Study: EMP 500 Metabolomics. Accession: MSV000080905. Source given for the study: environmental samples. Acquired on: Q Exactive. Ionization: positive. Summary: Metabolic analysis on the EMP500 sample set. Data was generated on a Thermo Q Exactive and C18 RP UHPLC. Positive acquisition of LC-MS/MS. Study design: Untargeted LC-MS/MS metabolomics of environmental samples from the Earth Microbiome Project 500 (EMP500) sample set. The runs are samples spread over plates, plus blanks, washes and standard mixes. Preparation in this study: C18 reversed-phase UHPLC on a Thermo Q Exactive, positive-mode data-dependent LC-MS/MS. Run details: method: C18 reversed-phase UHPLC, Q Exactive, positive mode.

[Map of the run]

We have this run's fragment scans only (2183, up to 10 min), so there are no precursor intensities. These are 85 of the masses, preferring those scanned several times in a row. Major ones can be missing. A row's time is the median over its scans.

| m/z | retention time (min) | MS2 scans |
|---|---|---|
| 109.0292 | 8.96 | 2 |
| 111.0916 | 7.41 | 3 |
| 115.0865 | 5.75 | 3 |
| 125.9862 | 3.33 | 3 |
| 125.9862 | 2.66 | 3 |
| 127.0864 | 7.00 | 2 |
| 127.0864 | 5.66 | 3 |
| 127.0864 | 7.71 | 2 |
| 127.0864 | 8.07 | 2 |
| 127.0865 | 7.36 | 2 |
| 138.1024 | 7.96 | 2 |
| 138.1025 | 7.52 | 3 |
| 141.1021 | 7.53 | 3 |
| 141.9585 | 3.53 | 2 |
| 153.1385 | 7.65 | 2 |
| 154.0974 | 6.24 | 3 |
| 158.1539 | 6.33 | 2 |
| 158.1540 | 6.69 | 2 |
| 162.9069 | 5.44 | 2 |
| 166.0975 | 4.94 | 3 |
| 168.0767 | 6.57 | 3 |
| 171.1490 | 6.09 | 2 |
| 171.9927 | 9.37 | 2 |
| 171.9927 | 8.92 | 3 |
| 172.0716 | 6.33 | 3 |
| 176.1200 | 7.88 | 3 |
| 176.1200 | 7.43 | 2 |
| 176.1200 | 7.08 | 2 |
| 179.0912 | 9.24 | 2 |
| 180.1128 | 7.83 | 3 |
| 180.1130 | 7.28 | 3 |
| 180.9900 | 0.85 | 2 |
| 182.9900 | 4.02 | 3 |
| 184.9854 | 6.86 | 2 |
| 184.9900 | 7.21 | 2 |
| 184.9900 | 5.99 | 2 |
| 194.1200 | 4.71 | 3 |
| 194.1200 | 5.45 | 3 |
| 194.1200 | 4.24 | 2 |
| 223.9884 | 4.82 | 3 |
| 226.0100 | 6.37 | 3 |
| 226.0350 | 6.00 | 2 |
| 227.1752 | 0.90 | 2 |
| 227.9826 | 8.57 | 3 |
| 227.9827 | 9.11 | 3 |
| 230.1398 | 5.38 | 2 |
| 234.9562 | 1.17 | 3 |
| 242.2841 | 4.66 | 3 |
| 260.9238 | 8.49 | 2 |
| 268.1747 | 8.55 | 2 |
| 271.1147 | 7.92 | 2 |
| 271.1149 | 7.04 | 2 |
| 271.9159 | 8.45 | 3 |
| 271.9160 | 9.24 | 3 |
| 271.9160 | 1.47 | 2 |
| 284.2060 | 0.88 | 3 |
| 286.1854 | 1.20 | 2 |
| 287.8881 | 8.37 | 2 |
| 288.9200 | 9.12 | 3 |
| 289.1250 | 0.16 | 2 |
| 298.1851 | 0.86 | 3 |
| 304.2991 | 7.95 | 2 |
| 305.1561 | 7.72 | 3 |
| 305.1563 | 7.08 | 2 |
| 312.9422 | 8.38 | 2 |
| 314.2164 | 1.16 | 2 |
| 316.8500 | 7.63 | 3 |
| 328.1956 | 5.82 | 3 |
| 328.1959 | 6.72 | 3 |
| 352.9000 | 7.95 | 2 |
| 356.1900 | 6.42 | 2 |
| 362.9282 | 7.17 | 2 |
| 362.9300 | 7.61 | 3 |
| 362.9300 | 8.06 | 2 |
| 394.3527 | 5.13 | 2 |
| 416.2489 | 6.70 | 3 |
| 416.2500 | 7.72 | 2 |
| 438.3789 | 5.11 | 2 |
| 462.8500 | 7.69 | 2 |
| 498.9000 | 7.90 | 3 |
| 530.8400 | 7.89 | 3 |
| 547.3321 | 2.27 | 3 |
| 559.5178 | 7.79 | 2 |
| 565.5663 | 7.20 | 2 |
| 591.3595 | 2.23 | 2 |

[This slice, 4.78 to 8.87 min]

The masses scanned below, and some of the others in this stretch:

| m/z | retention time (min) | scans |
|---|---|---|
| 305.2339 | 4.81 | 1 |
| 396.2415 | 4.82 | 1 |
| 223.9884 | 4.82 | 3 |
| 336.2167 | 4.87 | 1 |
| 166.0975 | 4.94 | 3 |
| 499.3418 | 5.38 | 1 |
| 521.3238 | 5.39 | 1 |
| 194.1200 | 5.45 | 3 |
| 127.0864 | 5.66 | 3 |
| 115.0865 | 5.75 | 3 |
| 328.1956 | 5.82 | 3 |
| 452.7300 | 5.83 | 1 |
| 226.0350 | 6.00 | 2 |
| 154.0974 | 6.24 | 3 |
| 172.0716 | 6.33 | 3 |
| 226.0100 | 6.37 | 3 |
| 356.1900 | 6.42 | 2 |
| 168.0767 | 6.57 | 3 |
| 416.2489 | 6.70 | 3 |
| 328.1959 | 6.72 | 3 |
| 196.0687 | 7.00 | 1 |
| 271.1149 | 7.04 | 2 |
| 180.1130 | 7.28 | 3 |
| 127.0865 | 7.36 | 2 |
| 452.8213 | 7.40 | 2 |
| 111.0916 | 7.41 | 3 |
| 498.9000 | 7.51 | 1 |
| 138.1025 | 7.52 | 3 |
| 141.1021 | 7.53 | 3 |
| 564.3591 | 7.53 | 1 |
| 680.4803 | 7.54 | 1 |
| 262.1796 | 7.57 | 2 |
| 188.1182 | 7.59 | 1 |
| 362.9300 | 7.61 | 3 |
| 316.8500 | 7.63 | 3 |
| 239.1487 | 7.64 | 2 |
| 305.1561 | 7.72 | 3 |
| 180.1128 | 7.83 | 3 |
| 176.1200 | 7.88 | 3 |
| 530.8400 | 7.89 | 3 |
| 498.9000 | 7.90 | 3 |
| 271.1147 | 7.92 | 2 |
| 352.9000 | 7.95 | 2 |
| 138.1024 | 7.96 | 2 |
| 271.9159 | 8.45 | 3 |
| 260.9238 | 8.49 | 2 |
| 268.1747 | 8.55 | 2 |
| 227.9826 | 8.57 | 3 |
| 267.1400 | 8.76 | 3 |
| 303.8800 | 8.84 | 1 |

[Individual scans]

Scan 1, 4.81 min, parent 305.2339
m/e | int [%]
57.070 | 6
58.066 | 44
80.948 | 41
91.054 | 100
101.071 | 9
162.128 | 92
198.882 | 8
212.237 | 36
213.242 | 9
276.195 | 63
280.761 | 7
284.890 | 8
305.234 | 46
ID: Low-mass fragments fit 162.128 C11H16N+, 101.071 C4H9N2O+, 91.054 C7H7+, 58.066 C3H8N+, 57.070 C4H9+. Commonly read as 91.054 (benzyl or tropylium), though other structures fit. Candidate ion formulas, none certain: C17H29N4O+ 0.11.

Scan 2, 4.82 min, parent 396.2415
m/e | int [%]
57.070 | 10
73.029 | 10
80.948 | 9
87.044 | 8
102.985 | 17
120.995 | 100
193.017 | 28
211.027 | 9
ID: C18H38NO6S+; most likely C18H34O6S as [M+NH4]+. No structure assigned. Confidence 0.95. Class: Carboxylic acids and derivatives.
Structure candidates for C18H34O6S [M+NH4]+, most likely first: CCCCCCCCCCCCOC(=O)CCS(=O)(=O)CCC(=O)O (in silico) (0.17); none of these (0.83)
Assigned peaks: 211.027: C6H11O6S+; 193.017: C6H9O5S+; 120.995: C3H5O3S+; 102.985: C3H3O2S+; 87.044: C4H7O2+; 73.029: C3H5O2+; 57.070: C4H9+

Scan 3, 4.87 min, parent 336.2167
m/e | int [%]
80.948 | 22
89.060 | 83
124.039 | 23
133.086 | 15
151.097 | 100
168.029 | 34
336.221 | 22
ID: Candidate ion formulas, none certain: C19H30NO4+ 0.81. If C19H30NO4+: fragment formulas: 168.029 C7H6NO4+, 151.097 C6H15O4+, 124.039 C6H6NO2+.

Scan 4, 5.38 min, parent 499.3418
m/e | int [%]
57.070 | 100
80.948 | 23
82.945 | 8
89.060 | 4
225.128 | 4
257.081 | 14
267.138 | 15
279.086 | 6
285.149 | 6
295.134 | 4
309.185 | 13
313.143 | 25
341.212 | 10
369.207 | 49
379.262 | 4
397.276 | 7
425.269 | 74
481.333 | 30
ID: Ion formula C31H47O5+; adduct and structure open. Confidence 0.93.
Assigned peaks: 481.333: C31H45O4+ (loss of H2O); 425.269: C27H37O4+ (loss of C4H10O); 397.276: C26H37O3+; 379.262: C26H35O2+; 369.207: C23H29O4+; 341.212: C22H29O3+; 313.143: C19H21O4+; 309.185: C21H25O2+; 285.149: C18H21O3+; 267.138: C18H19O2+; 257.081: C15H13O4+; 225.128: C16H17O+; 57.070: C4H9+

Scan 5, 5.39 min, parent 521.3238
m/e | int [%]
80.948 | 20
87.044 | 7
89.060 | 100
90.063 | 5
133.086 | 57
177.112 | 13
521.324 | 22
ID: Tentative composition C28H50KO6+. Another ion of the same compound would help confirm this. Confidence 0.69.
Assigned peaks: 521.324: C28H50KO6+ (precursor); 87.044: C4H7O2+

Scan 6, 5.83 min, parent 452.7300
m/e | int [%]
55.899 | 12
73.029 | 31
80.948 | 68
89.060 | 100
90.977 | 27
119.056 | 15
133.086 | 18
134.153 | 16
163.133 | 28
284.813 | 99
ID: Low-mass fragments fit 163.133 C8H19O3+, 89.060 C4H9O2+, 73.029 C3H5O2+. Commonly read as 89.060 (polyethylene glycol unit), though other structures fit.

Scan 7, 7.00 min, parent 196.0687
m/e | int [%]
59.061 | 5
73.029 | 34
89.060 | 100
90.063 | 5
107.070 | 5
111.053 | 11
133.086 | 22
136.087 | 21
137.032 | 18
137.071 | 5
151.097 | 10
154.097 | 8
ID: Low-mass fragments fit 89.060 C4H9O2+, 73.029 C3H5O2+. Commonly read as 89.060 (polyethylene glycol unit), though other structures fit.

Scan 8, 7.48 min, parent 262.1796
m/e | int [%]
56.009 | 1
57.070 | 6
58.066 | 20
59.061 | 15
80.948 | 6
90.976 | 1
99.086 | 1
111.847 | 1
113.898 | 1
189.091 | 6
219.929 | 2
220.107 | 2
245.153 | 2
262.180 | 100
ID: Ion formula C16H24NO2+; adduct and structure open. This scan alone may not settle the call. Confidence 0.97.
Assigned peaks: 262.180: C16H24NO2+ (precursor); 245.153: C16H21O2+ (loss of NH3); 189.091: C12H13O2+ (loss of C4H11N); 58.066: C3H8N+; 57.070: C4H9+

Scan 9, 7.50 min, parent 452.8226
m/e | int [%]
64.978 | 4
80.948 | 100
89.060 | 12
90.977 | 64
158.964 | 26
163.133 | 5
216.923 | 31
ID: Likely inorganic or metal-containing ion. Confidence 0.80.

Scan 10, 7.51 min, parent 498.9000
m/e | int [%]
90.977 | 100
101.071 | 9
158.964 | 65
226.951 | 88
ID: Likely salt cluster ion. Confidence 0.96.

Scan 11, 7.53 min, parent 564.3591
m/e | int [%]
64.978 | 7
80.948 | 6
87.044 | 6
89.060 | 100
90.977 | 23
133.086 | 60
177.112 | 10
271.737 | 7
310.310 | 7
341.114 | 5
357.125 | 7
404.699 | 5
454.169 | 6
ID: Likely dodecaethylene glycol, OCCOCCOCCOCCOCCOCCOCCOCCOCCOCCOCCOCCO or a close isomer (C24H50O13, [M+NH4]+). Confidence 0.79. Class: Organooxygen compounds.
Structure candidates for C24H50O13 [M+NH4]+, most likely first: dodecaethylene glycol, OCCOCCOCCOCCOCCOCCOCCOCCOCCOCCOCCOCCO (0.38); none of these (0.62)
Assigned peaks: 310.310: C20H40NO+; 177.112: C8H17O4+; 89.060: C4H9O2+; 87.044: C4H7O2+

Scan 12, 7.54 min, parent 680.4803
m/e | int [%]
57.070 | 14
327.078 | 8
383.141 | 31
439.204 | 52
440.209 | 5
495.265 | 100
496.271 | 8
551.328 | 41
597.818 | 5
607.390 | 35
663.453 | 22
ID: Likely Tris(2,4-di-tert-butylphenyl)phosphate, CC(C)(C)c1ccc(OP(=O)(Oc2ccc(C(C)(C)C)cc2C(C)(C)C)Oc2ccc(C(C)(C)C)cc2C(C)(C)C)c(C(C)(C)C)c1 (C42H63O4P, [M+NH4]+). Confidence 0.85. Class: Organic phosphoric acids and derivatives.
Structure candidates for C42H63O4P [M+NH4]+, most likely first: Tris(2,4-di-tert-butylphenyl)phosphate, CC(C)(C)c1ccc(OP(=O)(Oc2ccc(C(C)(C)C)cc2C(C)(C)C)Oc2ccc(C(C)(C)C)cc2C(C)(C)C)c(C(C)(C)C)c1 (0.85); none of these (0.15)
Assigned peaks: 663.453: C42H64O4P+ (loss of NH3); 607.390: C38H56O4P+ (loss of C4H11N); 551.328: C34H48O4P+; 495.265: C30H40O4P+; 439.204: C26H32O4P+; 383.141: C22H24O4P+; 327.078: C18H16O4P+; 57.070: C4H9+ (piece *C(C)(C)C)

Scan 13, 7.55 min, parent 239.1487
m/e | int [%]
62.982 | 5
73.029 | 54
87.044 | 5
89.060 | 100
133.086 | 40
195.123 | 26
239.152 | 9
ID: Likely pentaethylene glycol, OCCOCCOCCOCCOCCO (C10H22O6, [M+H]+). Confidence 0.88. Class: Organooxygen compounds.
Structure candidates for C10H22O6 [M+H]+, most likely first: pentaethylene glycol, OCCOCCOCCOCCOCCO (0.88); none of these (0.12)
Assigned peaks: 195.123: C8H19O5+ (loss of C2H4O); 89.060: C4H9O2+ (piece *CCOCCO); 87.044: C4H7O2+; 73.029: C3H5O2+

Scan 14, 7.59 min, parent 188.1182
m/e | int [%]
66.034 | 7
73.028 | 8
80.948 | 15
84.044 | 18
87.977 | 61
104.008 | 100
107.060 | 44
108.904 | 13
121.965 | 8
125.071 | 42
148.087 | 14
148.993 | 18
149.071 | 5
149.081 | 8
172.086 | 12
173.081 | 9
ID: Tentative composition C11H14N3+. Another ion of the same compound would help confirm this. Much of the strong signal is not assigned to this ion.

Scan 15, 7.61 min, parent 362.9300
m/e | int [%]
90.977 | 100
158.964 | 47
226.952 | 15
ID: Likely salt cluster ion. Confidence 0.97.

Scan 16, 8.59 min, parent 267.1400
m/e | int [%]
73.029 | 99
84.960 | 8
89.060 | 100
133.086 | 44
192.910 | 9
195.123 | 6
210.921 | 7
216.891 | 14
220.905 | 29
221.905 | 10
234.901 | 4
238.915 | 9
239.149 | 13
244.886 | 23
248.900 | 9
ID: Low-mass fragments fit 89.060 C4H9O2+, 73.029 C3H5O2+. Commonly read as 89.060 (polyethylene glycol unit), though other structures fit.

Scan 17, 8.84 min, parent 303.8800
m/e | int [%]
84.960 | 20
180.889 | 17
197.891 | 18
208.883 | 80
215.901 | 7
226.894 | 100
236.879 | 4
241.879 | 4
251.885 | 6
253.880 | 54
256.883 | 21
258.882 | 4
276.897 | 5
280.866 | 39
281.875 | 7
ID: Likely inorganic or metal-containing ion. Confidence 0.80.

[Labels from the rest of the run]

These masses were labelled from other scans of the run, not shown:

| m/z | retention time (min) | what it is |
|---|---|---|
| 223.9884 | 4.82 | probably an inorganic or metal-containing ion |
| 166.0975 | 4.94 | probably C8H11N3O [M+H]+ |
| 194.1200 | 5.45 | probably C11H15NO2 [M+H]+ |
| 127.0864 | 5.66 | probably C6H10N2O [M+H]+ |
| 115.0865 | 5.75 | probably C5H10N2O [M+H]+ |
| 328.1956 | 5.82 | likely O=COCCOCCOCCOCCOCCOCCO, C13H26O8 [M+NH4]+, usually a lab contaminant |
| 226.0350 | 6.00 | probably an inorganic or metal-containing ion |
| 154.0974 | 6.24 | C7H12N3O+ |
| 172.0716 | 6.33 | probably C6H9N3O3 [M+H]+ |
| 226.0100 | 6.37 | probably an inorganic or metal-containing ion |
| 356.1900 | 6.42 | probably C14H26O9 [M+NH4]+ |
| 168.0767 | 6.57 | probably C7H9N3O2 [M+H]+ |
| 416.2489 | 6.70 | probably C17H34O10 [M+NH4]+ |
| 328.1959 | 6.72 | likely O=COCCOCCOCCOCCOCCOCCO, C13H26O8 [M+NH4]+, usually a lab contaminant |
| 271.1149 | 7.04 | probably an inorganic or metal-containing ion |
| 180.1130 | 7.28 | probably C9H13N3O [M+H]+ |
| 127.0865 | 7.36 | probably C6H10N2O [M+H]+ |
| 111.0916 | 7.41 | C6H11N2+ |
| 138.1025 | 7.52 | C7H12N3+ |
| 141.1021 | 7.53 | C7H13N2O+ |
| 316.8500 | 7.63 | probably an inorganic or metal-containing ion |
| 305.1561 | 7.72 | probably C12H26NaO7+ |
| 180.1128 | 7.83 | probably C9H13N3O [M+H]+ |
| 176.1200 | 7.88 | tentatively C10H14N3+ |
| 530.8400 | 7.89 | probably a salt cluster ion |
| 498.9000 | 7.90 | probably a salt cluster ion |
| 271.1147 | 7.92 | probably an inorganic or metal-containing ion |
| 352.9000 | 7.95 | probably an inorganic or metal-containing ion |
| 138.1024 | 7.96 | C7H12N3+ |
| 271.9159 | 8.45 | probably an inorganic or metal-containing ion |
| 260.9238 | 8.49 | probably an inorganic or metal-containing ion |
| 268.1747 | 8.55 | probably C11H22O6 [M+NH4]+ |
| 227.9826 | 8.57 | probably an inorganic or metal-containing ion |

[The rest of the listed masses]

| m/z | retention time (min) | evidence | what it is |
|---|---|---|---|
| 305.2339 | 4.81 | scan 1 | unknown |
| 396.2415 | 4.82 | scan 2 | probably C18H34O6S [M+NH4]+ |
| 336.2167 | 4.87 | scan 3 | unknown |
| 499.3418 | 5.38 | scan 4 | C31H47O5+ |
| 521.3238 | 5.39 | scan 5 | tentatively C28H50KO6+ |
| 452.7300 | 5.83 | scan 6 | unknown |
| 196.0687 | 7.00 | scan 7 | unknown |
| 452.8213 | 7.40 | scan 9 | probably an inorganic or metal-containing ion |
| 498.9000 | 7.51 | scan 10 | probably a salt cluster ion |
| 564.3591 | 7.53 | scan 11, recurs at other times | likely dodecaethylene glycol or an isomer, C24H50O13 [M+NH4]+, usually a lab contaminant (perhaps background, or a peak's tail) |
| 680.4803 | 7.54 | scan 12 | likely Tris(2,4-di-tert-butylphenyl)phosphate, C42H63O4P [M+NH4]+, usually a lab contaminant |
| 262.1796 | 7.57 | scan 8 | probably C16H24NO2+ |
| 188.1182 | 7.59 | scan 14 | tentatively C11H14N3+ (the spectrum may be mixed) |
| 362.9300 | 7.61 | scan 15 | probably a salt cluster ion |
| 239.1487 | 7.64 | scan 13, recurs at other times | likely pentaethylene glycol, C10H22O6 [M+H]+, usually a lab contaminant (perhaps background, or a peak's tail) |
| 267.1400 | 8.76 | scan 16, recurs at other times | unknown (perhaps background, or a peak's tail) |
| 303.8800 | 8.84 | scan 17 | probably an inorganic or metal-containing ion |